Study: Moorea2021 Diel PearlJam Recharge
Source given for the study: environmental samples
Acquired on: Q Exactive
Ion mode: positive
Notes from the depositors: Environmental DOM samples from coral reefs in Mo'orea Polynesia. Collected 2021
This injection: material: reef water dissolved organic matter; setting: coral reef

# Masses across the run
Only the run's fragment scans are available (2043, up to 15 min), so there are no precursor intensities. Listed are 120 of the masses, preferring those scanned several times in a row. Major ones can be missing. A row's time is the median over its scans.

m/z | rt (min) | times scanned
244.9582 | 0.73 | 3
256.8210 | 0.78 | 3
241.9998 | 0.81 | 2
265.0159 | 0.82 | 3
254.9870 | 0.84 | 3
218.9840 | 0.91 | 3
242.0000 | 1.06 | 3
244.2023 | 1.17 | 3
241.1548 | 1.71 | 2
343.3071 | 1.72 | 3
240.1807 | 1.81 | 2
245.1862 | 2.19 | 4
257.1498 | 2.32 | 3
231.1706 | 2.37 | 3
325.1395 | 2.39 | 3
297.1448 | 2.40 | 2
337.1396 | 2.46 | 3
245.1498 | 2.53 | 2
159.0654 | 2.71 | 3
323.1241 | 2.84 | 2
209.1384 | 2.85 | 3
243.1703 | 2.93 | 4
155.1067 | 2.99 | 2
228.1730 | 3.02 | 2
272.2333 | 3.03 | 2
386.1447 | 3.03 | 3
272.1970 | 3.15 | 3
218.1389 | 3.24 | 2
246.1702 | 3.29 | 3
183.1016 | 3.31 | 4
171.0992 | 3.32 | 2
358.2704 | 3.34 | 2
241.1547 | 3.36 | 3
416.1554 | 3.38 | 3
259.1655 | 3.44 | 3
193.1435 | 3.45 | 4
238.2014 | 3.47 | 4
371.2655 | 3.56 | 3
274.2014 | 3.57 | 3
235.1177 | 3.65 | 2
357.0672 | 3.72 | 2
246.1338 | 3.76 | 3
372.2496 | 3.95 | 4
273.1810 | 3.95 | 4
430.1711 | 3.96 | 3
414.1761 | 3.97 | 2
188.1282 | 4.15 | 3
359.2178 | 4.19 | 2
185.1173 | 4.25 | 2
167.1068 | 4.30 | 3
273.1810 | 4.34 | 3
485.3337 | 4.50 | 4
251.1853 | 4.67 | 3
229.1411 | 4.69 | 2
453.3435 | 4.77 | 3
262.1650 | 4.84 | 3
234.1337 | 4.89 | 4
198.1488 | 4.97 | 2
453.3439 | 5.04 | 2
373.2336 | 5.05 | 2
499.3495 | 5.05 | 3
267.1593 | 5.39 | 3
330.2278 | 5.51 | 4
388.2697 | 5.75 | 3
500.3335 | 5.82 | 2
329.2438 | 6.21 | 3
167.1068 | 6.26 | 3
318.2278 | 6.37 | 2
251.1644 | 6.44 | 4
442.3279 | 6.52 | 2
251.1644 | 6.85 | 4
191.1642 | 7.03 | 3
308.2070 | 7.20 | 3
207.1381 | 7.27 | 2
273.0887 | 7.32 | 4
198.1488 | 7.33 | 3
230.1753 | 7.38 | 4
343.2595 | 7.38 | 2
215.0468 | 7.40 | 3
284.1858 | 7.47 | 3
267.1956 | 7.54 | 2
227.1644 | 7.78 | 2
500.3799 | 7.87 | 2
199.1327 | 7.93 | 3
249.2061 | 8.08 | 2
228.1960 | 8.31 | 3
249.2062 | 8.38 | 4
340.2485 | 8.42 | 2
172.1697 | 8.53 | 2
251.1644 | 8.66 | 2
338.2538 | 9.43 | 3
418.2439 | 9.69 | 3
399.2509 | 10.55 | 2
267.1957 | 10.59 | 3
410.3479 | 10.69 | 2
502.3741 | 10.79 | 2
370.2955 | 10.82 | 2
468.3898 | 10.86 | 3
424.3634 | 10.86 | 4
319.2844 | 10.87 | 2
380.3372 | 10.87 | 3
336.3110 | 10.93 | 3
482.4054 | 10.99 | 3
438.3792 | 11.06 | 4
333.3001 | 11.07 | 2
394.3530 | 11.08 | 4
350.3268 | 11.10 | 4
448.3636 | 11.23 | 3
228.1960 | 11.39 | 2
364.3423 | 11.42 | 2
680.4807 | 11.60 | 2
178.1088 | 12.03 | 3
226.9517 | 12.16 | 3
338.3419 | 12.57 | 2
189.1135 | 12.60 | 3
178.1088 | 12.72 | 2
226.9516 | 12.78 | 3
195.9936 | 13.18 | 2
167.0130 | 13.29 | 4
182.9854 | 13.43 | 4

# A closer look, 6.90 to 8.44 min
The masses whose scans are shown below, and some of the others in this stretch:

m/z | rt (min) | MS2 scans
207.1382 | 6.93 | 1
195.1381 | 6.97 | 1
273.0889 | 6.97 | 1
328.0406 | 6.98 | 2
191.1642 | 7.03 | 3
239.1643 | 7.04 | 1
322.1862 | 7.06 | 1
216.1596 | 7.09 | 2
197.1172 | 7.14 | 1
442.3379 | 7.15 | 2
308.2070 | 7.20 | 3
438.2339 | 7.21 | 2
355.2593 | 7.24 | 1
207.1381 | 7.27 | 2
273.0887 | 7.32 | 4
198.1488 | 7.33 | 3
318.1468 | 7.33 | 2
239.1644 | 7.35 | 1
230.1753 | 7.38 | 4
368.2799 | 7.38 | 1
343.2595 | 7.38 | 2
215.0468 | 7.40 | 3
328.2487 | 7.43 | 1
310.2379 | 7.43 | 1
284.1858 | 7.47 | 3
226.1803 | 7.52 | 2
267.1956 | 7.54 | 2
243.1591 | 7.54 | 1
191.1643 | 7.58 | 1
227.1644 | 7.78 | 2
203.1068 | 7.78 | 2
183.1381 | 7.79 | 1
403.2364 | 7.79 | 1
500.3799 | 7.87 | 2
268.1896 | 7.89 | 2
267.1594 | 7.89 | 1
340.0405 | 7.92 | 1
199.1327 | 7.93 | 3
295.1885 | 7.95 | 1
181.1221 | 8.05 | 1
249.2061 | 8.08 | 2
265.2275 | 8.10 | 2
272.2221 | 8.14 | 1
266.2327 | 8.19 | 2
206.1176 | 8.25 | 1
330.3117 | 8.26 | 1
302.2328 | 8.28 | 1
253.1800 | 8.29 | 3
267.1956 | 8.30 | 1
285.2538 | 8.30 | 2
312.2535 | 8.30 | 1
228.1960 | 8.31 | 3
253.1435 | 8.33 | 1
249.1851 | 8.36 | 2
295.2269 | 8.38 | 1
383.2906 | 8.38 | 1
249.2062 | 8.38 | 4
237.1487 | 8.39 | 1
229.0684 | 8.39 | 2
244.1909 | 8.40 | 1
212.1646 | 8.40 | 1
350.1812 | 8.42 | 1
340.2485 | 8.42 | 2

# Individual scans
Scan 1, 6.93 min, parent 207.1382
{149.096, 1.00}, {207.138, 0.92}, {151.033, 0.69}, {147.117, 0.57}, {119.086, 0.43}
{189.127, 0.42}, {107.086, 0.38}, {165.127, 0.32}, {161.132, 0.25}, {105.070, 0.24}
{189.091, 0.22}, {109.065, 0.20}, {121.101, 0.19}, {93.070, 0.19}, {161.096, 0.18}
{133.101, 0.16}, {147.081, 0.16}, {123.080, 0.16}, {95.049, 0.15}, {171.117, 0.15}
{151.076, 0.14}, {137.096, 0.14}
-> Ion C13H19O2+, likely [M+H]+ of C13H18O2; structure open.
Chance of each structure for C13H18O2 [M+H]+:
4-Oxo-b-ionone, CC(=O)C=CC1=C(C)C(=O)CCC1(C)C (7%)
CC1=CCC2(O1)C(C)=CC(=O)CC2(C)C (6%)
3,5,5-trimethyl-4-[(E)-3-oxobut-1-enyl]cyclohex-3-en-1-one, CC(=O)C=CC1=C(C)CC(=O)CC1(C)C (5%)
something else (82%)
Fragment ions:
93.070: C7H9+
95.049: C6H7O+
105.070: C8H9+
107.086: C8H11+
109.065: C7H9O+
119.086: C9H11+
121.101: C9H13+
123.080: C8H11O+
133.101: C10H13+
137.096: C9H13O+
147.081: C10H11O+
147.117: C11H15+
149.096: C10H13O+
151.076: C9H11O2+
161.096: C11H13O+
161.132: C12H17+
165.127: C11H17O+
171.117: C13H15+
189.127: C13H17O+
207.138: C13H19O2+ precursor

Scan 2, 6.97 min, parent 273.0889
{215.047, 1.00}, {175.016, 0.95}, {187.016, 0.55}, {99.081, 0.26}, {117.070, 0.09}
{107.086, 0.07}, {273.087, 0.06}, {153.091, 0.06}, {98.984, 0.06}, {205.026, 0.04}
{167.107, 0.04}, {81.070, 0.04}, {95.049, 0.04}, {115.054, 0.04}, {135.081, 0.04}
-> Tentative composition C12H18O5P+.
Fragment ions:
81.070: C6H9+
95.049: C6H7O+
98.984: H4O4P+
99.081: C6H11O+
107.086: C8H11+
117.070: C9H9+
153.091: C9H13O2+
167.107: C10H15O2+
175.016: C6H8O4P+
187.016: C7H8O4P+
205.026: C7H10O5P+
215.047: C9H12O4P+
273.087: C12H18O5P+ precursor

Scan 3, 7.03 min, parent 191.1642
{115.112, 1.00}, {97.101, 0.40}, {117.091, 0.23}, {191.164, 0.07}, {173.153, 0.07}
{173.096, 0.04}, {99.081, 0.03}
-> Ion C10H23O3+, likely [M+H]+ of C10H22O3; structure open. Class: Organooxygen compounds. This scan alone may not settle the call.
Chance of each structure for C10H22O3 [M+H]+:
1-(1-butoxypropan-2-yloxy)propan-2-ol, CCCCOCC(C)OCC(C)O (20%)
something else (80%)
Fragment ions:
97.101: C7H13+
115.112: C7H15O+
117.091: C6H13O2+
173.153: C10H21O2+
191.164: C10H23O3+ precursor

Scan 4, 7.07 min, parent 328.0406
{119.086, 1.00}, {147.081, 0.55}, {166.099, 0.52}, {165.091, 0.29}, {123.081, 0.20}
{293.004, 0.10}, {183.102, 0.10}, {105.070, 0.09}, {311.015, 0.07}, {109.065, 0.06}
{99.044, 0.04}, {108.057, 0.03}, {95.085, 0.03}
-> Losses from the precursor: H2O + NH3 to 293.004. Fragments with one fitting formula: 123.081 C8H11O+, 119.086 C9H11+, 109.065 C7H9O+, 105.070 C8H9+. Candidate ion formulas, none certain: C14H15ClNO4S+, score 0.39.

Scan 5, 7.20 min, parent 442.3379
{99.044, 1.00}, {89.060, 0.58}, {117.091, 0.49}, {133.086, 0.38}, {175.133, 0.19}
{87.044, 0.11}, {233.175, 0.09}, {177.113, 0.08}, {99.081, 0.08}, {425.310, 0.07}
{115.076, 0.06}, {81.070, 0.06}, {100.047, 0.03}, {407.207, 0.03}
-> Tentatively PPG (7), CC(O)COC(C)COC(C)COC(C)COC(C)COC(C)COC(C)CO or a related isomer (C21H44O8, [M+NH4]+).
Fragment ions:
81.070: C6H9+
87.044: C4H7O2+
89.060: C4H9O2+
99.044: C5H7O2+
99.081: C6H11O+
115.076: C6H11O2+
117.091: C6H13O2+
133.086: C6H13O3+
175.133: C9H19O3+
177.113: C8H17O4+
233.175: C12H25O4+

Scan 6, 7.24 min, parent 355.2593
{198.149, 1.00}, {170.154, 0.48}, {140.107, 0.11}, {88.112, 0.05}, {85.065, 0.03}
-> Ion C19H35N2O4+, likely [M+H]+ of C19H34N2O4; structure open.
Fragment ions:
88.112: C5H14N+
140.107: C8H14NO+
170.154: C10H20NO+
198.149: C11H20NO2+

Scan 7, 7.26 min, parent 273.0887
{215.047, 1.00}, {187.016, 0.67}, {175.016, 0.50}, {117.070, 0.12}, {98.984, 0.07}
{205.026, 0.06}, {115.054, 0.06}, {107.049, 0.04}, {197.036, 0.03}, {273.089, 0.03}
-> Tentative composition C12H18O5P+.
Fragment ions:
98.984: H4O4P+
115.054: C9H7+
117.070: C9H9+
175.016: C6H8O4P+
187.016: C7H8O4P+
205.026: C7H10O5P+
215.047: C9H12O4P+
273.089: C12H18O5P+ precursor

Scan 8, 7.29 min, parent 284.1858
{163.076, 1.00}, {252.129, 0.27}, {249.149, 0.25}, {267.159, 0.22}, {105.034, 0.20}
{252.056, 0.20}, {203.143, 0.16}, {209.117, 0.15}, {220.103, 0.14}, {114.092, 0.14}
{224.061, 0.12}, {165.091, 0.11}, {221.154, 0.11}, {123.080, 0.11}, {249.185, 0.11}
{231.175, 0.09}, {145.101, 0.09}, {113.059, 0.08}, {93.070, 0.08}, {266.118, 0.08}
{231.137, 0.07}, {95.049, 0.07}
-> Ion C15H26NO4+, likely [M+NH4]+ of C15H22O4; structure open.

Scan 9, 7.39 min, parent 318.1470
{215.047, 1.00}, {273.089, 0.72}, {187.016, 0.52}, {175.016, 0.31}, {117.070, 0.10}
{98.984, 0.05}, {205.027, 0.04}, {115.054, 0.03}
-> Losses from the precursor: C2H7N to 273.089. Fragments with one fitting formula: 117.070 C9H9+. Candidate ion formulas, none certain: C14H25NO5P+, score 0.45.

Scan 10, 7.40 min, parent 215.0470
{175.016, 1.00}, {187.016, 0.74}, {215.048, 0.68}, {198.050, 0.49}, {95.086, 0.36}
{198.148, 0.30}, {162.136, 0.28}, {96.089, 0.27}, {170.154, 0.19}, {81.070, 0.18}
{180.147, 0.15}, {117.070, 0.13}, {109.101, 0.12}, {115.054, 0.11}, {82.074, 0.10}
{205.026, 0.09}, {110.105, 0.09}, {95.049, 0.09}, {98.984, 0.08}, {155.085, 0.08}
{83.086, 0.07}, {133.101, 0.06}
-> Ion C9H12O4P+, likely [M+H]+ of C9H11O4P; structure open.
Fragment ions:
81.070: C6H9+
83.086: C6H11+
95.049: C6H7O+
95.086: C7H11+
98.984: H4O4P+
115.054: C9H7+
117.070: C9H9+
175.016: C6H8O4P+
187.016: C7H8O4P+
215.048: C9H12O4P+ precursor

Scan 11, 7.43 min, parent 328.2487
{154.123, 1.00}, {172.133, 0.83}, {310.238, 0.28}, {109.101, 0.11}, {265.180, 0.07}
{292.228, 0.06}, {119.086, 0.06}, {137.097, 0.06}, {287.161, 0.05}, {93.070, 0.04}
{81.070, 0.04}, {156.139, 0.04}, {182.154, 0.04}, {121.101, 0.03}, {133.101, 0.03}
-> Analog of 3-hydroxynonanoyl GABA (CCCCCCC(O)CC(=O)NCCCC(=O)O); mass difference +68.0626, +C5H8. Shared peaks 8, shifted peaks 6. That gives C18H33NO4 ([M+H]+). Treat the relationship as a lead only.
Fragment ions:
81.070: C6H9+
93.070: C7H9+
121.101: C9H13+
137.097: C9H13O+
154.123: C9H16NO+
172.133: C9H18NO2+
292.228: C18H30NO2+
310.238: C18H32NO3+

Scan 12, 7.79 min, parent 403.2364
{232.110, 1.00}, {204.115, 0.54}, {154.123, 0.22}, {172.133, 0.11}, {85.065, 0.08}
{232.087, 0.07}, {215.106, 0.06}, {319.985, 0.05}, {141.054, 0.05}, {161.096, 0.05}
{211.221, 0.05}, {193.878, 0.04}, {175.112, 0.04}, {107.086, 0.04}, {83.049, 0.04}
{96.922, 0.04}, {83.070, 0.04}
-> Fragments with one fitting formula: 172.133 C9H18NO2+, 154.123 C9H16NO+, 85.065 C5H9O+. Candidate ion formulas, none certain: C20H36ClN2O4+, score 0.08.

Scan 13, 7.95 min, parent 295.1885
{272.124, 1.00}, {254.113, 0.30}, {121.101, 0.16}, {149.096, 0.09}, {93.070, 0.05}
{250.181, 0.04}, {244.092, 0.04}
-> Fragments with one fitting formula: 93.070 C7H9+.

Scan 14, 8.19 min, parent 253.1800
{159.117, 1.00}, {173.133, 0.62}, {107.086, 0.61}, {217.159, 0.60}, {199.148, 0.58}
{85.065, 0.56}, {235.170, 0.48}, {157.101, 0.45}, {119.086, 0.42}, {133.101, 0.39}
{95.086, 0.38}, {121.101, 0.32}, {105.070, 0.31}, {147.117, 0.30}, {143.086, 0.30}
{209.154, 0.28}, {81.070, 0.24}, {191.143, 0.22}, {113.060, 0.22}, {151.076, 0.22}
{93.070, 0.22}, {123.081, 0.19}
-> Ion C15H25O3+, likely [M+H]+ of C15H24O3; structure open.
Fragment ions:
81.070: C6H9+
85.065: C5H9O+
93.070: C7H9+
95.086: C7H11+
105.070: C8H9+
107.086: C8H11+
113.060: C6H9O2+
119.086: C9H11+
121.101: C9H13+
123.081: C8H11O+
133.101: C10H13+
147.117: C11H15+
151.076: C9H11O2+
157.101: C12H13+
159.117: C12H15+
173.133: C13H17+
191.143: C13H19O+
199.148: C15H19+
209.154: C13H21O2+
217.159: C15H21O+
235.170: C15H23O2+

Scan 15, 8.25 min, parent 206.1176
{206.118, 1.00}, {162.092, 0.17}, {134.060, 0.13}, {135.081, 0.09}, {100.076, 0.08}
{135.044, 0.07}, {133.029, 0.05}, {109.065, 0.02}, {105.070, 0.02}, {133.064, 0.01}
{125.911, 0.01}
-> Composition C12H16NO2+; not identified further.
Fragment ions:
100.076: C5H10NO+
105.070: C8H9+
109.065: C7H9O+
133.029: C8H5O2+
133.064: C9H9O+
134.060: C8H8NO+
135.044: C8H7O2+
135.081: C9H11O+
162.092: C10H12NO+
206.118: C12H16NO2+ precursor

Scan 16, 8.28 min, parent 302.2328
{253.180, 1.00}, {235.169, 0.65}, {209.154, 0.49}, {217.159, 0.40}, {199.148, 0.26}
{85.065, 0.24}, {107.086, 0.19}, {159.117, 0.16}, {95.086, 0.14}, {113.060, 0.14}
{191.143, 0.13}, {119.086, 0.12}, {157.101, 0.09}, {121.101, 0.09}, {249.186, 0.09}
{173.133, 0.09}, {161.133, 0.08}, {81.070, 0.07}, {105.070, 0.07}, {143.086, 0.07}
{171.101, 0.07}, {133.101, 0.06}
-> Composition C16H32NO4+; not identified further.
Fragment ions:
81.070: C6H9+
85.065: C5H9O+
95.086: C7H11+
105.070: C8H9+
107.086: C8H11+
113.060: C6H9O2+
119.086: C9H11+
121.101: C9H13+
133.101: C10H13+
143.086: C11H11+
157.101: C12H13+
159.117: C12H15+
161.133: C12H17+
171.101: C9H15O3+
173.133: C13H17+
191.143: C13H19O+
199.148: C15H19+
209.154: C13H21O2+
217.159: C15H21O+
235.169: C15H23O2+
249.186: C16H25O2+
253.180: C15H25O3+

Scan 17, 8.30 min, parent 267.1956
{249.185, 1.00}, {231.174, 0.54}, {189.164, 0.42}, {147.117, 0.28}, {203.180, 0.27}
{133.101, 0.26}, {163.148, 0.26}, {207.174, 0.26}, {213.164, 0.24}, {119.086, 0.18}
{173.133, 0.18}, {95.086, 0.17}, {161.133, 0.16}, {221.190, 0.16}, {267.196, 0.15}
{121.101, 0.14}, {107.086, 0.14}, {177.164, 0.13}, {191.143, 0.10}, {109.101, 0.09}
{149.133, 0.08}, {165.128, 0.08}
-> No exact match. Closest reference: 12,15-dihydroxy-7-methyl-8-oxabicyclo[11.3.0]hexadeca-2,10-dien-9-one, CC1CCCC=CC2CC(O)CC2C(O)C=CC(=O)O1 ([M+H-H2O]+ 263.1642), shifted by +4.0313 (+H4). (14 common, 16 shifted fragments) That gives C16H27O3+. The formula is firmer than the structure.
Fragment ions:
95.086: C7H11+
107.086: C8H11+
109.101: C8H13+
119.086: C9H11+
121.101: C9H13+
133.101: C10H13+
147.117: C11H15+
149.133: C11H17+
161.133: C12H17+
163.148: C12H19+
173.133: C13H17+
177.164: C13H21+
189.164: C14H21+
203.180: C15H23+
207.174: C14H23O+
213.164: C16H21+
221.190: C15H25O+
231.174: C16H23O+
249.185: C16H25O2+
267.196: C16H27O3+ precursor

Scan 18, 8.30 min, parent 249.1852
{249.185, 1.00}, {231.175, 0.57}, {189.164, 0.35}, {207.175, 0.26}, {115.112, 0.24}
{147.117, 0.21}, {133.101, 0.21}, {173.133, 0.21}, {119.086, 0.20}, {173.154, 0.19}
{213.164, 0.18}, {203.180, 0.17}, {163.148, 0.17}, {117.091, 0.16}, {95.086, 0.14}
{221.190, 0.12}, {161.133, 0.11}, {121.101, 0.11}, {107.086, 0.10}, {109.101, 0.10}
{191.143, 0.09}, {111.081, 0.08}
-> Composition C16H25O2+; not identified further. Class: Prenol lipids.
Fragment ions:
95.086: C7H11+
107.086: C8H11+
109.101: C8H13+
111.081: C7H11O+
115.112: C7H15O+
117.091: C6H13O2+
119.086: C9H11+
121.101: C9H13+
133.101: C10H13+
147.117: C11H15+
161.133: C12H17+
163.148: C12H19+
173.133: C13H17+
173.154: C10H21O2+
189.164: C14H21+
191.143: C13H19O+
203.180: C15H23+
207.175: C14H23O+
213.164: C16H21+
221.190: C15H25O+
231.175: C16H23O+
249.185: C16H25O2+ precursor

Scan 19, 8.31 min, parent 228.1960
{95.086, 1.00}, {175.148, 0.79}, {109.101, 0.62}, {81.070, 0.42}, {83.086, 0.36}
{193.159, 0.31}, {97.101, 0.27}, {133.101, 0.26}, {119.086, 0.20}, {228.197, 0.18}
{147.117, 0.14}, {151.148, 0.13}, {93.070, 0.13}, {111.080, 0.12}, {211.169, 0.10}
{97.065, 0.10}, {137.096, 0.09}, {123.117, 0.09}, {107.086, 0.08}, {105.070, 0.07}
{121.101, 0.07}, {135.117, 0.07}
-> Composition C13H26NO2+; not identified further. Class: Fatty Acyls.
Fragment ions:
81.070: C6H9+
83.086: C6H11+
93.070: C7H9+
95.086: C7H11+
97.065: C6H9O+
97.101: C7H13+
105.070: C8H9+
107.086: C8H11+
109.101: C8H13+
111.080: C7H11O+
119.086: C9H11+
121.101: C9H13+
123.117: C9H15+
133.101: C10H13+
135.117: C10H15+
147.117: C11H15+
151.148: C11H19+
175.148: C13H19+
193.159: C13H21O+
211.169: C13H23O2+
228.197: C13H26NO2+ precursor

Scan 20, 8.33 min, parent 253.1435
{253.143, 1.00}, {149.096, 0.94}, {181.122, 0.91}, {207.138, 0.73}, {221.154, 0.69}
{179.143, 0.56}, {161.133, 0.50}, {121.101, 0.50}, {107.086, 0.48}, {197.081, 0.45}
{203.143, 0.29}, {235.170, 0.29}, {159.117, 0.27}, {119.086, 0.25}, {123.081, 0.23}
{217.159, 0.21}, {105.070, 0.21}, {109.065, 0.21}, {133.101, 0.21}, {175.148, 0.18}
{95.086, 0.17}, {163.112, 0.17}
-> Ion C14H21O4+, likely [M+H]+ of C14H20O4; structure open.
Fragment ions:
95.086: C7H11+
105.070: C8H9+
107.086: C8H11+
109.065: C7H9O+
119.086: C9H11+
121.101: C9H13+
123.081: C8H11O+
133.101: C10H13+
149.096: C10H13O+
159.117: C12H15+
161.133: C12H17+
163.112: C11H15O+
175.148: C13H19+
179.143: C12H19O+
181.122: C11H17O2+
197.081: C10H13O4+
207.138: C13H19O2+
253.143: C14H21O4+ precursor

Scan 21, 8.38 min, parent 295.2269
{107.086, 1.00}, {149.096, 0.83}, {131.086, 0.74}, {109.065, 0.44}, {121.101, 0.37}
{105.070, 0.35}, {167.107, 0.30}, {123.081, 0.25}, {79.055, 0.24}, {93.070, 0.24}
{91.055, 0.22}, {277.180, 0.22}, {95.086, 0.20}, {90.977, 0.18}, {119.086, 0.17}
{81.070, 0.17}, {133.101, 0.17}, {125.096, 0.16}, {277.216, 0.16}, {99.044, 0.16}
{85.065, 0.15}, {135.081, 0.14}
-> Composition C18H31O3+; not identified further.
Fragment ions:
79.055: C6H7+
81.070: C6H9+
85.065: C5H9O+
91.055: C7H7+
93.070: C7H9+
95.086: C7H11+
99.044: C5H7O2+
105.070: C8H9+
107.086: C8H11+
109.065: C7H9O+
119.086: C9H11+
121.101: C9H13+
123.081: C8H11O+
125.096: C8H13O+
131.086: C10H11+
133.101: C10H13+
135.081: C9H11O+
149.096: C10H13O+
167.107: C10H15O2+
277.216: C18H29O2+

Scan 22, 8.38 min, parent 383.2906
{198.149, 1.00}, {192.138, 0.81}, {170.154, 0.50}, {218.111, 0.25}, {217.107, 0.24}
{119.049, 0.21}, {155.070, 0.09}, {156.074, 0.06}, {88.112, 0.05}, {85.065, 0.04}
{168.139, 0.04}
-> Ion C21H39N2O4+, likely [M+H]+ of C21H38N2O4; structure open.
Fragment ions:
85.065: C5H9O+
88.112: C5H14N+
119.049: C8H7O+
155.070: C8H11O3+
170.154: C10H20NO+
192.138: C12H18NO+
198.149: C11H20NO2+

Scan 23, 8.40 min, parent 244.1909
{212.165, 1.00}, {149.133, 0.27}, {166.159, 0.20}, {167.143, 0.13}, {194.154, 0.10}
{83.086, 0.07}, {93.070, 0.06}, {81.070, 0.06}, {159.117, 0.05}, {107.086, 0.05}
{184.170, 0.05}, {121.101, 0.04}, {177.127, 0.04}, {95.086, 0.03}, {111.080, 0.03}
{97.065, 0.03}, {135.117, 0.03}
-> Composition C13H26NO3+; not identified further. Class: Fatty Acyls.
Fragment ions:
81.070: C6H9+
83.086: C6H11+
93.070: C7H9+
107.086: C8H11+
121.101: C9H13+
149.133: C11H17+
159.117: C12H15+
166.159: C11H20N+
167.143: C11H19O+
177.127: C12H17O+
184.170: C11H22NO+
194.154: C12H20NO+
212.165: C12H22NO2+

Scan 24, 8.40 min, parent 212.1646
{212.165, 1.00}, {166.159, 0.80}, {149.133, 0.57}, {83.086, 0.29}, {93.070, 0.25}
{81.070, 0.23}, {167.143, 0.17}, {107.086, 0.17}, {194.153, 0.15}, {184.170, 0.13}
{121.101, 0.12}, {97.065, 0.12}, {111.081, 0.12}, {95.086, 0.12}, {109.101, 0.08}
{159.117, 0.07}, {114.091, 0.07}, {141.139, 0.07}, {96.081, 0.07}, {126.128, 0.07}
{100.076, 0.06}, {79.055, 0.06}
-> Composition C12H22NO2+; not identified further.
Fragment ions:
79.055: C6H7+
81.070: C6H9+
83.086: C6H11+
93.070: C7H9+
95.086: C7H11+
96.081: C6H10N+
97.065: C6H9O+
100.076: C5H10NO+
107.086: C8H11+
109.101: C8H13+
111.081: C7H11O+
114.091: C6H12NO+
121.101: C9H13+
126.128: C8H16N+
149.133: C11H17+
159.117: C12H15+
166.159: C11H20N+
167.143: C11H19O+
184.170: C11H22NO+
212.165: C12H22NO2+ precursor

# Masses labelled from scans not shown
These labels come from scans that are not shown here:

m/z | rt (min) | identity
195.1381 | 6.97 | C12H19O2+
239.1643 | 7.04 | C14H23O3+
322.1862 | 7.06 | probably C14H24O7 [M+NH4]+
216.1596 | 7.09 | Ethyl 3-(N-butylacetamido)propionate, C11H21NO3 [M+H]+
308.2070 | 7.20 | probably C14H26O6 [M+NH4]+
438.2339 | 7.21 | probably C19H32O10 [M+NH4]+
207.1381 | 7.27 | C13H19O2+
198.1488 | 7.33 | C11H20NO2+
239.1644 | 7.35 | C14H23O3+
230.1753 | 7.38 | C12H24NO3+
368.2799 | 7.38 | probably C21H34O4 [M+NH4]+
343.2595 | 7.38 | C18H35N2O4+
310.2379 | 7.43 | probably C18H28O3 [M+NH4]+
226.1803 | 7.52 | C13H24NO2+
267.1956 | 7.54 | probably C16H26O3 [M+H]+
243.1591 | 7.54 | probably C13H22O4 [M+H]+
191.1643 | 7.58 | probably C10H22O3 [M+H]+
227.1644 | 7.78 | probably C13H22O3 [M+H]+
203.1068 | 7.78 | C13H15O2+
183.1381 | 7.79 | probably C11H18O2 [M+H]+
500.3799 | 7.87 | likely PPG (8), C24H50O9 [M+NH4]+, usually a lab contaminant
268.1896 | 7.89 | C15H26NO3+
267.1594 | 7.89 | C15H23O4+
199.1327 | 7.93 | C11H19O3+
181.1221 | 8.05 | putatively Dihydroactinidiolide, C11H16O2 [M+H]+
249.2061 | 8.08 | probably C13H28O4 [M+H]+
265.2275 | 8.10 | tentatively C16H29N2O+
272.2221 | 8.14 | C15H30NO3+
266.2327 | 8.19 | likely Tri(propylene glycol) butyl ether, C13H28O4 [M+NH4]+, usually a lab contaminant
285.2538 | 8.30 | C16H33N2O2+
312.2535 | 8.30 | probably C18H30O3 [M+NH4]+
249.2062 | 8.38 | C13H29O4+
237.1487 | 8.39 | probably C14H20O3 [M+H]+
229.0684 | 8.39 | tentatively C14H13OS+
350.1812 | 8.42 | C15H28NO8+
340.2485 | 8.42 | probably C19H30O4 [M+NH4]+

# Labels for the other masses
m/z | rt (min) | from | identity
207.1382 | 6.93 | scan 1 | probably C13H18O2 [M+H]+
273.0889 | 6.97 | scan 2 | tentatively C12H18O5P+
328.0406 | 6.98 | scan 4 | unlabelled
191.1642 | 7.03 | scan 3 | probably C10H22O3 [M+H]+
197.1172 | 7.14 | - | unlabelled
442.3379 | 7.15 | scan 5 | tentatively PPG (7) or an isomer, C21H44O8 [M+NH4]+, usually a lab contaminant
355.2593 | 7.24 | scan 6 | probably C19H34N2O4 [M+H]+
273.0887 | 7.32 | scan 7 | tentatively C12H18O5P+
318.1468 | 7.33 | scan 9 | unlabelled
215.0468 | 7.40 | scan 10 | probably C9H11O4P [M+H]+
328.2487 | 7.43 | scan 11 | probably C18H33NO4 [M+H]+
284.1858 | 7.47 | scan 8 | probably C15H22O4 [M+NH4]+
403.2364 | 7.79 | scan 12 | unlabelled
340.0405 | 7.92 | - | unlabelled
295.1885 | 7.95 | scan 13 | unlabelled
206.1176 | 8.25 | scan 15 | C12H16NO2+
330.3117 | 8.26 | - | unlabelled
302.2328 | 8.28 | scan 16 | C16H32NO4+
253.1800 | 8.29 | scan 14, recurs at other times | probably C15H24O3 [M+H]+ (perhaps background, or a peak's tail)
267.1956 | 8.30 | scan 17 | C16H27O3+
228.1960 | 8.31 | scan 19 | C13H26NO2+
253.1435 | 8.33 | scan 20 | probably C14H20O4 [M+H]+
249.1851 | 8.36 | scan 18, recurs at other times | C16H25O2+ (perhaps background, or a peak's tail)
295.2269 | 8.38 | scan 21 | C18H31O3+
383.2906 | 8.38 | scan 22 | probably C21H38N2O4 [M+H]+
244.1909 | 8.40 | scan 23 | C13H26NO3+
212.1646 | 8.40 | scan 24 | C12H22NO2+